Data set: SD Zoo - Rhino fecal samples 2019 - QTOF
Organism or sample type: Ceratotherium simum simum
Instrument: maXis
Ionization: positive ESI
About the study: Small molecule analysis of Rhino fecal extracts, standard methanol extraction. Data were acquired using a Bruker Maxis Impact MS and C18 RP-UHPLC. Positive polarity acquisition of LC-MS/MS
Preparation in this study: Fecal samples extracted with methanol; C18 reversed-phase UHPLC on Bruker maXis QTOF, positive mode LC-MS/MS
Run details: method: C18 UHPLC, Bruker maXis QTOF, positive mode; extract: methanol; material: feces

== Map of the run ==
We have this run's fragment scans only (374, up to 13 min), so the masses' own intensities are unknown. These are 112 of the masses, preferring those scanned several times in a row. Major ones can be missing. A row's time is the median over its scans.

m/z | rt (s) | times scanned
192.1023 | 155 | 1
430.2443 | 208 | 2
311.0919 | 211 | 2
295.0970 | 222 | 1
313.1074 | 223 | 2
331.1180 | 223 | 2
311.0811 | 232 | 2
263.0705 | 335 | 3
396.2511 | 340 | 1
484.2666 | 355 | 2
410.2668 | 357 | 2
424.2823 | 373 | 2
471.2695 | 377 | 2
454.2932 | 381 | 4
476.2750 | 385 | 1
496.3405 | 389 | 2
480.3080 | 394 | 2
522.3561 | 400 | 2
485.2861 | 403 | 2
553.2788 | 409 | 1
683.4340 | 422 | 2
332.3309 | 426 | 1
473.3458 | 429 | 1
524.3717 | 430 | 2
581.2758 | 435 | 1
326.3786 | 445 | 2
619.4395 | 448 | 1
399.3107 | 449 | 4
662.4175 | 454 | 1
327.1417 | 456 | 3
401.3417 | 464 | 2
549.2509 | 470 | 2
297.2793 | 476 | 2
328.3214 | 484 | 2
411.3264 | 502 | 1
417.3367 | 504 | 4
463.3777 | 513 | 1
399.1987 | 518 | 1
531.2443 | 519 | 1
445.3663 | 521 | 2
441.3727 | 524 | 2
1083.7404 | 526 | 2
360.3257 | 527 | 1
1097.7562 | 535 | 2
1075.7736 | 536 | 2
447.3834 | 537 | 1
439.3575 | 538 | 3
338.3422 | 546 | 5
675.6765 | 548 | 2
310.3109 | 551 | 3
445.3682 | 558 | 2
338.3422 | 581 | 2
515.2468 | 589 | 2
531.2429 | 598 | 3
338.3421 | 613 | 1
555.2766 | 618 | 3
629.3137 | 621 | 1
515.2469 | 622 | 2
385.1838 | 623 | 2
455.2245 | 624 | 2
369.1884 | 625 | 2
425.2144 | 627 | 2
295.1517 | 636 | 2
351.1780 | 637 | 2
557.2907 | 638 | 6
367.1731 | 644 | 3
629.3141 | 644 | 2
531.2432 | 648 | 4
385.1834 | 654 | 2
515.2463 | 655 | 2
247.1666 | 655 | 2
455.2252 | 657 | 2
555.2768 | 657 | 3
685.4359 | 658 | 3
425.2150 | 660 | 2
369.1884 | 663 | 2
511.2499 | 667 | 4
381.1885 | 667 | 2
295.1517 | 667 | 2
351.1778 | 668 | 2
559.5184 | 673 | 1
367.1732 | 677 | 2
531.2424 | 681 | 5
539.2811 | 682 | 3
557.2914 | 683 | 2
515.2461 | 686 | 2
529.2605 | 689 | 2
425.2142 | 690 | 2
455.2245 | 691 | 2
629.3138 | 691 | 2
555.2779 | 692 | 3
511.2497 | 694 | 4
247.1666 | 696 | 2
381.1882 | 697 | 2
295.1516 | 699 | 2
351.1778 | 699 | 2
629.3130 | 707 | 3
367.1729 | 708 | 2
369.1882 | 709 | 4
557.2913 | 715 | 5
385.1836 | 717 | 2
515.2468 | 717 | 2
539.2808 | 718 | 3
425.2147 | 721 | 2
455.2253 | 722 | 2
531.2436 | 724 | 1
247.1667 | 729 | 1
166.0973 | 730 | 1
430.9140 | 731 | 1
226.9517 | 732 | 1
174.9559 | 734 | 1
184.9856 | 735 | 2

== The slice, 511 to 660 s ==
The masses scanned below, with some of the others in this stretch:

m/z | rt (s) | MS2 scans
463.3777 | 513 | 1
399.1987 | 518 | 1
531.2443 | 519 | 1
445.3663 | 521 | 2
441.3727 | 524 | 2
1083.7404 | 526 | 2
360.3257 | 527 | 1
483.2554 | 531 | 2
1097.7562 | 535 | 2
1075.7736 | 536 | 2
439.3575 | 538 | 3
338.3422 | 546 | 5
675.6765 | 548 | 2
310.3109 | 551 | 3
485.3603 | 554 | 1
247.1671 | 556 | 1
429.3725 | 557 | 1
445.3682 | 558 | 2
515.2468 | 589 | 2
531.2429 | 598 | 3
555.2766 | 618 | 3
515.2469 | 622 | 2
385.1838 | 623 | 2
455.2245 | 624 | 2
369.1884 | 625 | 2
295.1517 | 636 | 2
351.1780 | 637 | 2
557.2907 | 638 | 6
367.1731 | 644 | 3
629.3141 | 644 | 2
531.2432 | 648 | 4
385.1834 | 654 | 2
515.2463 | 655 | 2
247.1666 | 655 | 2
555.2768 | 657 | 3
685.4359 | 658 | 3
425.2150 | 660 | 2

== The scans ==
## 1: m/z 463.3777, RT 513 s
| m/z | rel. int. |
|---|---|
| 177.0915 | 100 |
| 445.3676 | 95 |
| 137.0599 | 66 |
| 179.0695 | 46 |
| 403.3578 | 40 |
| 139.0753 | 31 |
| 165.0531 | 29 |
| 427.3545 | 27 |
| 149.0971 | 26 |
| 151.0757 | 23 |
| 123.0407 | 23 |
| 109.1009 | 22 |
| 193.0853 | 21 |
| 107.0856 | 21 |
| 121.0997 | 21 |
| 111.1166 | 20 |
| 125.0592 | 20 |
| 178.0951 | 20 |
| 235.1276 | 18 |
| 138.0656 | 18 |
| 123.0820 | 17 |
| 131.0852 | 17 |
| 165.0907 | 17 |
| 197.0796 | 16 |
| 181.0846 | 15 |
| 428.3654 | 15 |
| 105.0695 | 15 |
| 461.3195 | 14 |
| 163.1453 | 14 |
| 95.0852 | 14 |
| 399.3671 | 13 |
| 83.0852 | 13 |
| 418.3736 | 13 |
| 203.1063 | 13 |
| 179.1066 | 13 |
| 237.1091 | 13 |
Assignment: Ion formula probably C29H51O4+. (p = 0.60).
Assigned peaks: 445.3676 C29H49O3+ (loss of H2O) | 428.3654 C29H48O2+• | 403.3578 C27H47O2+ (loss of C2H4O2) | 203.1063 C13H15O2+ | 179.1066 C11H15O2+ | 165.0907 C10H13O2+ | 151.0757 C9H11O2+ | 139.0753 C8H11O2+ | 131.0852 C10H11+ | 125.0592 C7H9O2+ | 111.1166 C8H15+ | 109.1009 C8H13+ | 107.0856 C8H11+ | 105.0695 C8H9+ | 95.0852 C7H11+ | 83.0852 C6H11+

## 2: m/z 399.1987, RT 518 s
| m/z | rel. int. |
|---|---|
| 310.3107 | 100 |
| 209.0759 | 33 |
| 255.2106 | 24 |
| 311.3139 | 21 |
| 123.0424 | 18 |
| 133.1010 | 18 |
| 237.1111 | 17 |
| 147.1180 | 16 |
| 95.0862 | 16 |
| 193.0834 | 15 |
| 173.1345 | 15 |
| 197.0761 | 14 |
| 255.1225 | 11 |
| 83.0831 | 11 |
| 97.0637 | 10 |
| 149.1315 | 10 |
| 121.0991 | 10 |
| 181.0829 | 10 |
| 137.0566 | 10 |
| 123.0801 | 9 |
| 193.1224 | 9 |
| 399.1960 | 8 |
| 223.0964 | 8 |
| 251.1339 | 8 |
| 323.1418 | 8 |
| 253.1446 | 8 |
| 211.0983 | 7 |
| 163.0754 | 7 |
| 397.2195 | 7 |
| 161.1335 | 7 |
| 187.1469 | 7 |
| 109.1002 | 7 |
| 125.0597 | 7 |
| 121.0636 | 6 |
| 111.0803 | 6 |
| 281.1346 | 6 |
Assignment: Small ions: 133.1010 C10H13+, 125.0597 C7H9O2+, 111.0803 C7H11O+.

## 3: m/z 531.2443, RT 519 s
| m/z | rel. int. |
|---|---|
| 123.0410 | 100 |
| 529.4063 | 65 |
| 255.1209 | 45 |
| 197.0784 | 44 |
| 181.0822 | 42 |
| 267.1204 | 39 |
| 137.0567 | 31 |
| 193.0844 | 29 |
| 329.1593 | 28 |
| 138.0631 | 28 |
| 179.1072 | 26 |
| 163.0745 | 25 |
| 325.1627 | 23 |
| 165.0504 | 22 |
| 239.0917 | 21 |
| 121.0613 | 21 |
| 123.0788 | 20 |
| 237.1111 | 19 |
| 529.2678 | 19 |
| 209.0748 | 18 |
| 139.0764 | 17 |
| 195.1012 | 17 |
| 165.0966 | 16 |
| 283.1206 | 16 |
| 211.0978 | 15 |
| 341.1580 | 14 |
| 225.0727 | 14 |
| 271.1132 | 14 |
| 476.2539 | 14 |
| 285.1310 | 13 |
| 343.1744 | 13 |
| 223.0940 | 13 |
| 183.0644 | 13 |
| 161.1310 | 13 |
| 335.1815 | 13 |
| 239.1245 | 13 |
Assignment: Ion formula probably C25H39O12+. A better scan would help confirm this. Much of the strong signal is not assigned to this ion.

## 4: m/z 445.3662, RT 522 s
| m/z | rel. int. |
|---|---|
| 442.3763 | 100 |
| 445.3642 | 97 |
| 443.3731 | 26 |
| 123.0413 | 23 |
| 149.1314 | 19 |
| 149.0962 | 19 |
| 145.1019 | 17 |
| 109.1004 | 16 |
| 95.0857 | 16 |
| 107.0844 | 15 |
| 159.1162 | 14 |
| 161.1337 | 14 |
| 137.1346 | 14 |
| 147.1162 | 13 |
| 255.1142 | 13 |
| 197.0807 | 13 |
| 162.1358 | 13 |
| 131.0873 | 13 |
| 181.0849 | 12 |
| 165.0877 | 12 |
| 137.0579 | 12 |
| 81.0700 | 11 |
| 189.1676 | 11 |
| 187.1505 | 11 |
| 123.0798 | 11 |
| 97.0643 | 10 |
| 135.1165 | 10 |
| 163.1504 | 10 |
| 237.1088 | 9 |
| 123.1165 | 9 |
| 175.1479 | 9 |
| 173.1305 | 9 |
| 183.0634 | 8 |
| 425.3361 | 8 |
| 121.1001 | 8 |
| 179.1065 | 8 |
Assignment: Small ions: 159.1162 C12H15+, 149.0962 C10H13O+, 147.1162 C11H15+, 135.1165 C10H15+, 123.1165 C9H15+, 109.1004 C8H13+, 95.0857 C7H11+, 81.0700 C6H9+.

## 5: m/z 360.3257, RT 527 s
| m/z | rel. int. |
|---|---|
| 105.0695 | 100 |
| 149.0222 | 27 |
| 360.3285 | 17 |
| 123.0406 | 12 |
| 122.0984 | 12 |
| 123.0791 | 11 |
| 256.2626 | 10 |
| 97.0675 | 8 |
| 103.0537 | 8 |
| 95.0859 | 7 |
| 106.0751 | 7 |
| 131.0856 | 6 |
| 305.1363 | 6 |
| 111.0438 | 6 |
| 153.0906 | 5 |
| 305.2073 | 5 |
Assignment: The ion is C24H42NO+. A better scan would help confirm this. (p = 0.97).
Assigned peaks: 360.3285 precursor | 256.2626 C16H34NO+ | 131.0856 C10H11+ | 105.0695 C8H9+ | 103.0537 C8H7+ | 95.0859 C7H11+

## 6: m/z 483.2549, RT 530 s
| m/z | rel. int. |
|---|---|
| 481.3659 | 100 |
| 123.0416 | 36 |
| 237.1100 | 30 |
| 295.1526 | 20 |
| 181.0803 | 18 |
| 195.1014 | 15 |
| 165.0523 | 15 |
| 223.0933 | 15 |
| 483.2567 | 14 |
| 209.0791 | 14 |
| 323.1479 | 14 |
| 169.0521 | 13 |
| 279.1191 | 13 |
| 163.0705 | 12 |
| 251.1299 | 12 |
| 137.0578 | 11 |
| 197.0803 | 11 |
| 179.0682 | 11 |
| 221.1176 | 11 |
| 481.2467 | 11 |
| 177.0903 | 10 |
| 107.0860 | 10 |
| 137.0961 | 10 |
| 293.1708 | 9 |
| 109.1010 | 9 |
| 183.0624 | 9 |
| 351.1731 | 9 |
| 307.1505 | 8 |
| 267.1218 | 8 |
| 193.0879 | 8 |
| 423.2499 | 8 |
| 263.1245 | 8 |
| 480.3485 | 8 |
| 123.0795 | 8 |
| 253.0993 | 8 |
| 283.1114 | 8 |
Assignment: Small ions: 137.0961 C9H13O+, 109.1010 C8H13+, 107.0860 C8H11+.

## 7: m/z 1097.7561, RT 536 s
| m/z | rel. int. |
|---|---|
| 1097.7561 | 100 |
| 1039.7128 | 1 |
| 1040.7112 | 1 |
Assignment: Tentatively CCC(C)CC(C)CC(C)CC1NC(=O)C(C(C)C)N(C)C(=O)C(C(C)CC)OC(=O)C(C(C)(C)O)N(C)C(=O)C(CC(C)C)NC(=O)C(C(C)C)N(C)C(=O)C(C(C)CC)NC(=O)C2CCCN2C(=O)CN(C)C1=O or a related isomer (C57H102N8O11, [M+Na]+). (p = 0.69). Likely class: Peptidomimetics. This ion alone may not settle the call.
Assigned peaks: 1097.7561 precursor | 1040.7112 C55H97N6NaO11+•

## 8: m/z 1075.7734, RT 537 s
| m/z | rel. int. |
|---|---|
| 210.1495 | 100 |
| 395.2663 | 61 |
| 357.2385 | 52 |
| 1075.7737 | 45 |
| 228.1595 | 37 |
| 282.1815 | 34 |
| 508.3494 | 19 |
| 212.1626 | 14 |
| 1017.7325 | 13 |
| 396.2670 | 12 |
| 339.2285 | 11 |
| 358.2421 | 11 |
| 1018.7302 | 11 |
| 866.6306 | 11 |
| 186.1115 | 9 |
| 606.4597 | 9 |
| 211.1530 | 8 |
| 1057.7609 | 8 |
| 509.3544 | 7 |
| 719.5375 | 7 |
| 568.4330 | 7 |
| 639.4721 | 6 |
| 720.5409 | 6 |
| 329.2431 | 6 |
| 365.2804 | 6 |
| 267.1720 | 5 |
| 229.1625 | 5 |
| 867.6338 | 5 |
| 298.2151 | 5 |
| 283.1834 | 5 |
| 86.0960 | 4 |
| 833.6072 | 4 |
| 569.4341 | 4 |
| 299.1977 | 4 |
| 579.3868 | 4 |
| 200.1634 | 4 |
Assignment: Comes out with scan 7, and together they fit one molecule, C57H102N8O11, as [M+Na]+ there and [M+H]+ here. Likely CCC(C)CC(C)CC(C)CC1NC(=O)C(C(C)C)N(C)C(=O)C(C(C)CC)OC(=O)C(C(C)(C)O)N(C)C(=O)C(CC(C)C)NC(=O)C(C(C)C)N(C)C(=O)C(C(C)CC)NC(=O)C2CCCN2C(=O)CN(C)C1=O or a close isomer (C57H102N8O11, [M+H]+). (p = 0.74). Likely class: Peptidomimetics.
Assigned peaks: 1075.7737 precursor | 1057.7609 C57H101N8O10+ (loss of H2O) | 1018.7302 C55H98N6O11+• | 1017.7325 C54H97N8O10+ (loss of C3H6O) | 365.2804 C21H37N2O3+ | 282.1815 C14H24N3O3+ | 228.1595 C12H22NO3+ | 212.1626 C8H18N7+ | 210.1495 C12H20NO2+ | 186.1115 C9H16NO3+ | 86.0960 C5H12N+

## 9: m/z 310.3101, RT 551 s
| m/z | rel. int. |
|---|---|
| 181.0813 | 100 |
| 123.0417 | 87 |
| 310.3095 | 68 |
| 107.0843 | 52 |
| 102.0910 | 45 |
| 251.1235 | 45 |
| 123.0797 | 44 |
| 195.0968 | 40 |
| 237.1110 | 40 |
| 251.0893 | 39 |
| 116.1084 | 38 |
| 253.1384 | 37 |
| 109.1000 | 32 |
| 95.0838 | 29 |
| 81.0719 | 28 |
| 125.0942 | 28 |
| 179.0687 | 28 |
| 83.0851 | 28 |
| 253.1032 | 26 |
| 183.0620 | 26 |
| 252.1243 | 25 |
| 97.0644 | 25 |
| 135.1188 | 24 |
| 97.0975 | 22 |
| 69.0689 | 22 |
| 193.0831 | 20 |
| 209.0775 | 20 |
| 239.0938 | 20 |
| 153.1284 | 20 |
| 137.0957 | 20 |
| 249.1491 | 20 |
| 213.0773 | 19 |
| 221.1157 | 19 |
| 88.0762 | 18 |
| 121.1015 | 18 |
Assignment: Ion formula probably C20H40NO+. A better scan would help confirm this. Much of the strong signal is not assigned to this ion.

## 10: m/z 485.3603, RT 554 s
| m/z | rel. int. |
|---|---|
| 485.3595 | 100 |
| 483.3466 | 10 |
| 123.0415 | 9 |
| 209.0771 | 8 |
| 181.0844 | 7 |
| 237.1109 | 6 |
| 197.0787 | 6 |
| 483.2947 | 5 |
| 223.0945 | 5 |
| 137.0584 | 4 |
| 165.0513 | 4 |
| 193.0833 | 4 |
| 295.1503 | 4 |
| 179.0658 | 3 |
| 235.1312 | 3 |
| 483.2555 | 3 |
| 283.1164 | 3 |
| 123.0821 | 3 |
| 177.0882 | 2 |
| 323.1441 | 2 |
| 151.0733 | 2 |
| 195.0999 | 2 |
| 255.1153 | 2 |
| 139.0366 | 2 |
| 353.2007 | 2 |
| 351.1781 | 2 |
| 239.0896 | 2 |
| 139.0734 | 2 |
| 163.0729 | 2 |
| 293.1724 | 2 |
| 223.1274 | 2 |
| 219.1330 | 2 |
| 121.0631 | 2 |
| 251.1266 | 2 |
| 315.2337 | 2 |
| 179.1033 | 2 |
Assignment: The ion is C29H50NaO4+. This ion alone may not settle the call.

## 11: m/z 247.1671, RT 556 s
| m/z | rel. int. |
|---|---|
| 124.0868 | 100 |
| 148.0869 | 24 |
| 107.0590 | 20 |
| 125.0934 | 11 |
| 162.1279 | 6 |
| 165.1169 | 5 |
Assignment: Ion formula probably C12H19N6+. (p = 0.74).
Assigned peaks: 148.0869 C8H10N3+ (loss of C4H9N3) | 124.0868 C6H10N3+

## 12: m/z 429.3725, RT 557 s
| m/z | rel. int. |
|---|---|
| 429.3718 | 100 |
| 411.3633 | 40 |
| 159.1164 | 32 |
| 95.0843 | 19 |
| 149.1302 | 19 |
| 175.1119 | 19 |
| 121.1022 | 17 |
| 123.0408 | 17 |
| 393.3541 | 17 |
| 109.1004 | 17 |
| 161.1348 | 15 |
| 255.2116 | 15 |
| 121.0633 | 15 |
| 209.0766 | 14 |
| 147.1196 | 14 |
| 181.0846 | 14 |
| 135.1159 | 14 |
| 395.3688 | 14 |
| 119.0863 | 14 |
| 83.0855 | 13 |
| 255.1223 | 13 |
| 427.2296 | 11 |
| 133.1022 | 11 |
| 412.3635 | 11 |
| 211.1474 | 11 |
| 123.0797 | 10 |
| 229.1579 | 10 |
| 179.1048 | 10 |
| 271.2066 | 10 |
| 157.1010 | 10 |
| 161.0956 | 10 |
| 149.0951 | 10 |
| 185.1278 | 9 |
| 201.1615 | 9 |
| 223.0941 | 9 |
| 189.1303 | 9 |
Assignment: The ion is C29H49O2+.

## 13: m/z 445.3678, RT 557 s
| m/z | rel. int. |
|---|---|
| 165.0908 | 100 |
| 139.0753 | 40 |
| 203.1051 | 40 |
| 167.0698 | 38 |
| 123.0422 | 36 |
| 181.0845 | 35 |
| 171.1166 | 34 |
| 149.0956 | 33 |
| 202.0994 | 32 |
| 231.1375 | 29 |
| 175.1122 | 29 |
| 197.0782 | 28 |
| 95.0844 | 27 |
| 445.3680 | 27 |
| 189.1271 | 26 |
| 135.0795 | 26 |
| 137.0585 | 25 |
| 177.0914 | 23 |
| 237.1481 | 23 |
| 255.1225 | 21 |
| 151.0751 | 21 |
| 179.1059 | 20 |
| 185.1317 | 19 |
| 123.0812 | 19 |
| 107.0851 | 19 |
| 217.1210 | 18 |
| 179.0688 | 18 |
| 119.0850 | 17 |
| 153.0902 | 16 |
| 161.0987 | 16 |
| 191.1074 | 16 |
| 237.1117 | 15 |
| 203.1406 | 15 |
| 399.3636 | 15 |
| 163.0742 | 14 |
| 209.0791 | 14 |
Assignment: The ion is C29H49O3+. (p = 0.94). Likely class: Prenol lipids.
Structure candidates for C29H48O3 [M+H]+, most likely first: CC(=CC(=O)c1c(C)c(O)c(C)c(C)c1O)CCCC(C)CCCC(C)CCCC(C)C 8% | Cc1c(C)c2c(c(C)c1O)CC(=O)C(C)(CCCC(C)CCCC(C)CCCC(C)C)O2 4% | not listed 88%
Assigned peaks: 445.3680 precursor | 399.3636 C28H47O+ (loss of CH2O2) | 237.1481 C14H21O3+ | 231.1375 C15H19O2+ | 202.0994 C13H14O2+• | 191.1074 C12H15O2+ | 189.1271 C13H17O+ | 185.1317 C14H17+ | 179.1059 C11H15O2+ | 175.1122 C12H15O+ | 171.1166 C13H15+ | 167.0698 C9H11O3+ | 165.0908 C10H13O2+ | 153.0902 C9H13O2+ | 151.0751 C9H11O2+ | 149.0956 C10H13O+ | 139.0753 C8H11O2+ | 135.0795 C9H11O+ | 123.0812 C8H11O+ | 119.0850 C9H11+ | 107.0851 C8H11+

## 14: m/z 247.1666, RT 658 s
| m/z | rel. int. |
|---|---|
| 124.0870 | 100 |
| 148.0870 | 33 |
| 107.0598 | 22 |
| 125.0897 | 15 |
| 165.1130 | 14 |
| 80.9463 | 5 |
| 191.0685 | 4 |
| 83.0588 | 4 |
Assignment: Ion formula probably C12H19N6+. (p = 0.74).
Assigned peaks: 165.1130 C8H13N4+ (loss of C4H6N2) | 148.0870 C8H10N3+ (loss of C4H9N3) | 124.0870 C6H10N3+ | 107.0598 C6H7N2+

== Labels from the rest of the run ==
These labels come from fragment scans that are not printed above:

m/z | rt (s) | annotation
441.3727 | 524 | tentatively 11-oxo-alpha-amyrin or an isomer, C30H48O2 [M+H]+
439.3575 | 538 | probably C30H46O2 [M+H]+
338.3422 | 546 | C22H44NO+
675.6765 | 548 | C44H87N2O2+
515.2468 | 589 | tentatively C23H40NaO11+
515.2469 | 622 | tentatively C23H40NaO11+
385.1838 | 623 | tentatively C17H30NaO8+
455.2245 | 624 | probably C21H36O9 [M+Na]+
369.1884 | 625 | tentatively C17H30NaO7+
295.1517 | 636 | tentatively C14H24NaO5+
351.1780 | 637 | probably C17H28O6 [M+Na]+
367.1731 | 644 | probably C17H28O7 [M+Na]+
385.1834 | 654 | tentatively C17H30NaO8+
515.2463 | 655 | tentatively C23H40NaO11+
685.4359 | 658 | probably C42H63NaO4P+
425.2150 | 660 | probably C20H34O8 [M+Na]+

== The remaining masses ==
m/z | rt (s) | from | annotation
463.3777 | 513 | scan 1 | tentatively C29H51O4+
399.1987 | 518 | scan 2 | unknown
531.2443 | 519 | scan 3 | tentatively C25H39O12+ (the spectrum may be mixed)
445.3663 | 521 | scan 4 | unknown
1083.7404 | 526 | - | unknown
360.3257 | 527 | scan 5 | probably C24H42NO+
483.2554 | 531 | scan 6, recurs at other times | unknown (perhaps background, or a peak's tail)
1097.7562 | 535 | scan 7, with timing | probably [M+Na]+ of the molecule that gives 1075.7736 (C57H102N8O11)
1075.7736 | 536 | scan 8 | likely CCC(C)CC(C)CC(C)CC1NC(=O)C(C(C)C)N(C)C(=O)C(C(C)CC)OC(=O)C(C(C)(C)O)N(C)C(=O)C(CC(C)C)NC(=O)C(C(C)C)N(C)C(=O)C(C(C)CC)NC(=O)C2CCCN2C(=O)CN(C)C1=O or an isomer, C57H102N8O11 [M+H]+
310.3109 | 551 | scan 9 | tentatively C20H40NO+ (the spectrum may be mixed)
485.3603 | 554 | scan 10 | probably C29H50NaO4+
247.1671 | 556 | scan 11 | tentatively C12H19N6+
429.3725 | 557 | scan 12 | probably C29H49O2+
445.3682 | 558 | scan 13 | C29H49O3+
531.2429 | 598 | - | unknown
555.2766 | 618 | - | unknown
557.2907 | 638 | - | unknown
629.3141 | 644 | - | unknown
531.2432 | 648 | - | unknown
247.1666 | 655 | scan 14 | tentatively C12H19N6+
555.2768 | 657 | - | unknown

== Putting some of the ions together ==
- At 536 s, 2 masses probably come from one molecule, likely CCC(C)CC(C)CC(C)CC1NC(=O)C(C(C)C)N(C)C(=O)C(C(C)CC)OC(=O)C(C(C)(C)O)N(C)C(=O)C(CC(C)C)NC(=O)C(C(C)C)N(C)C(=O)C(C(C)CC)NC(=O)C2CCCN2C(=O)CN(C)C1=O or an isomer (C57H102N8O11): 1075.7736 [M+H]+ and 1097.7562 [M+Na]+.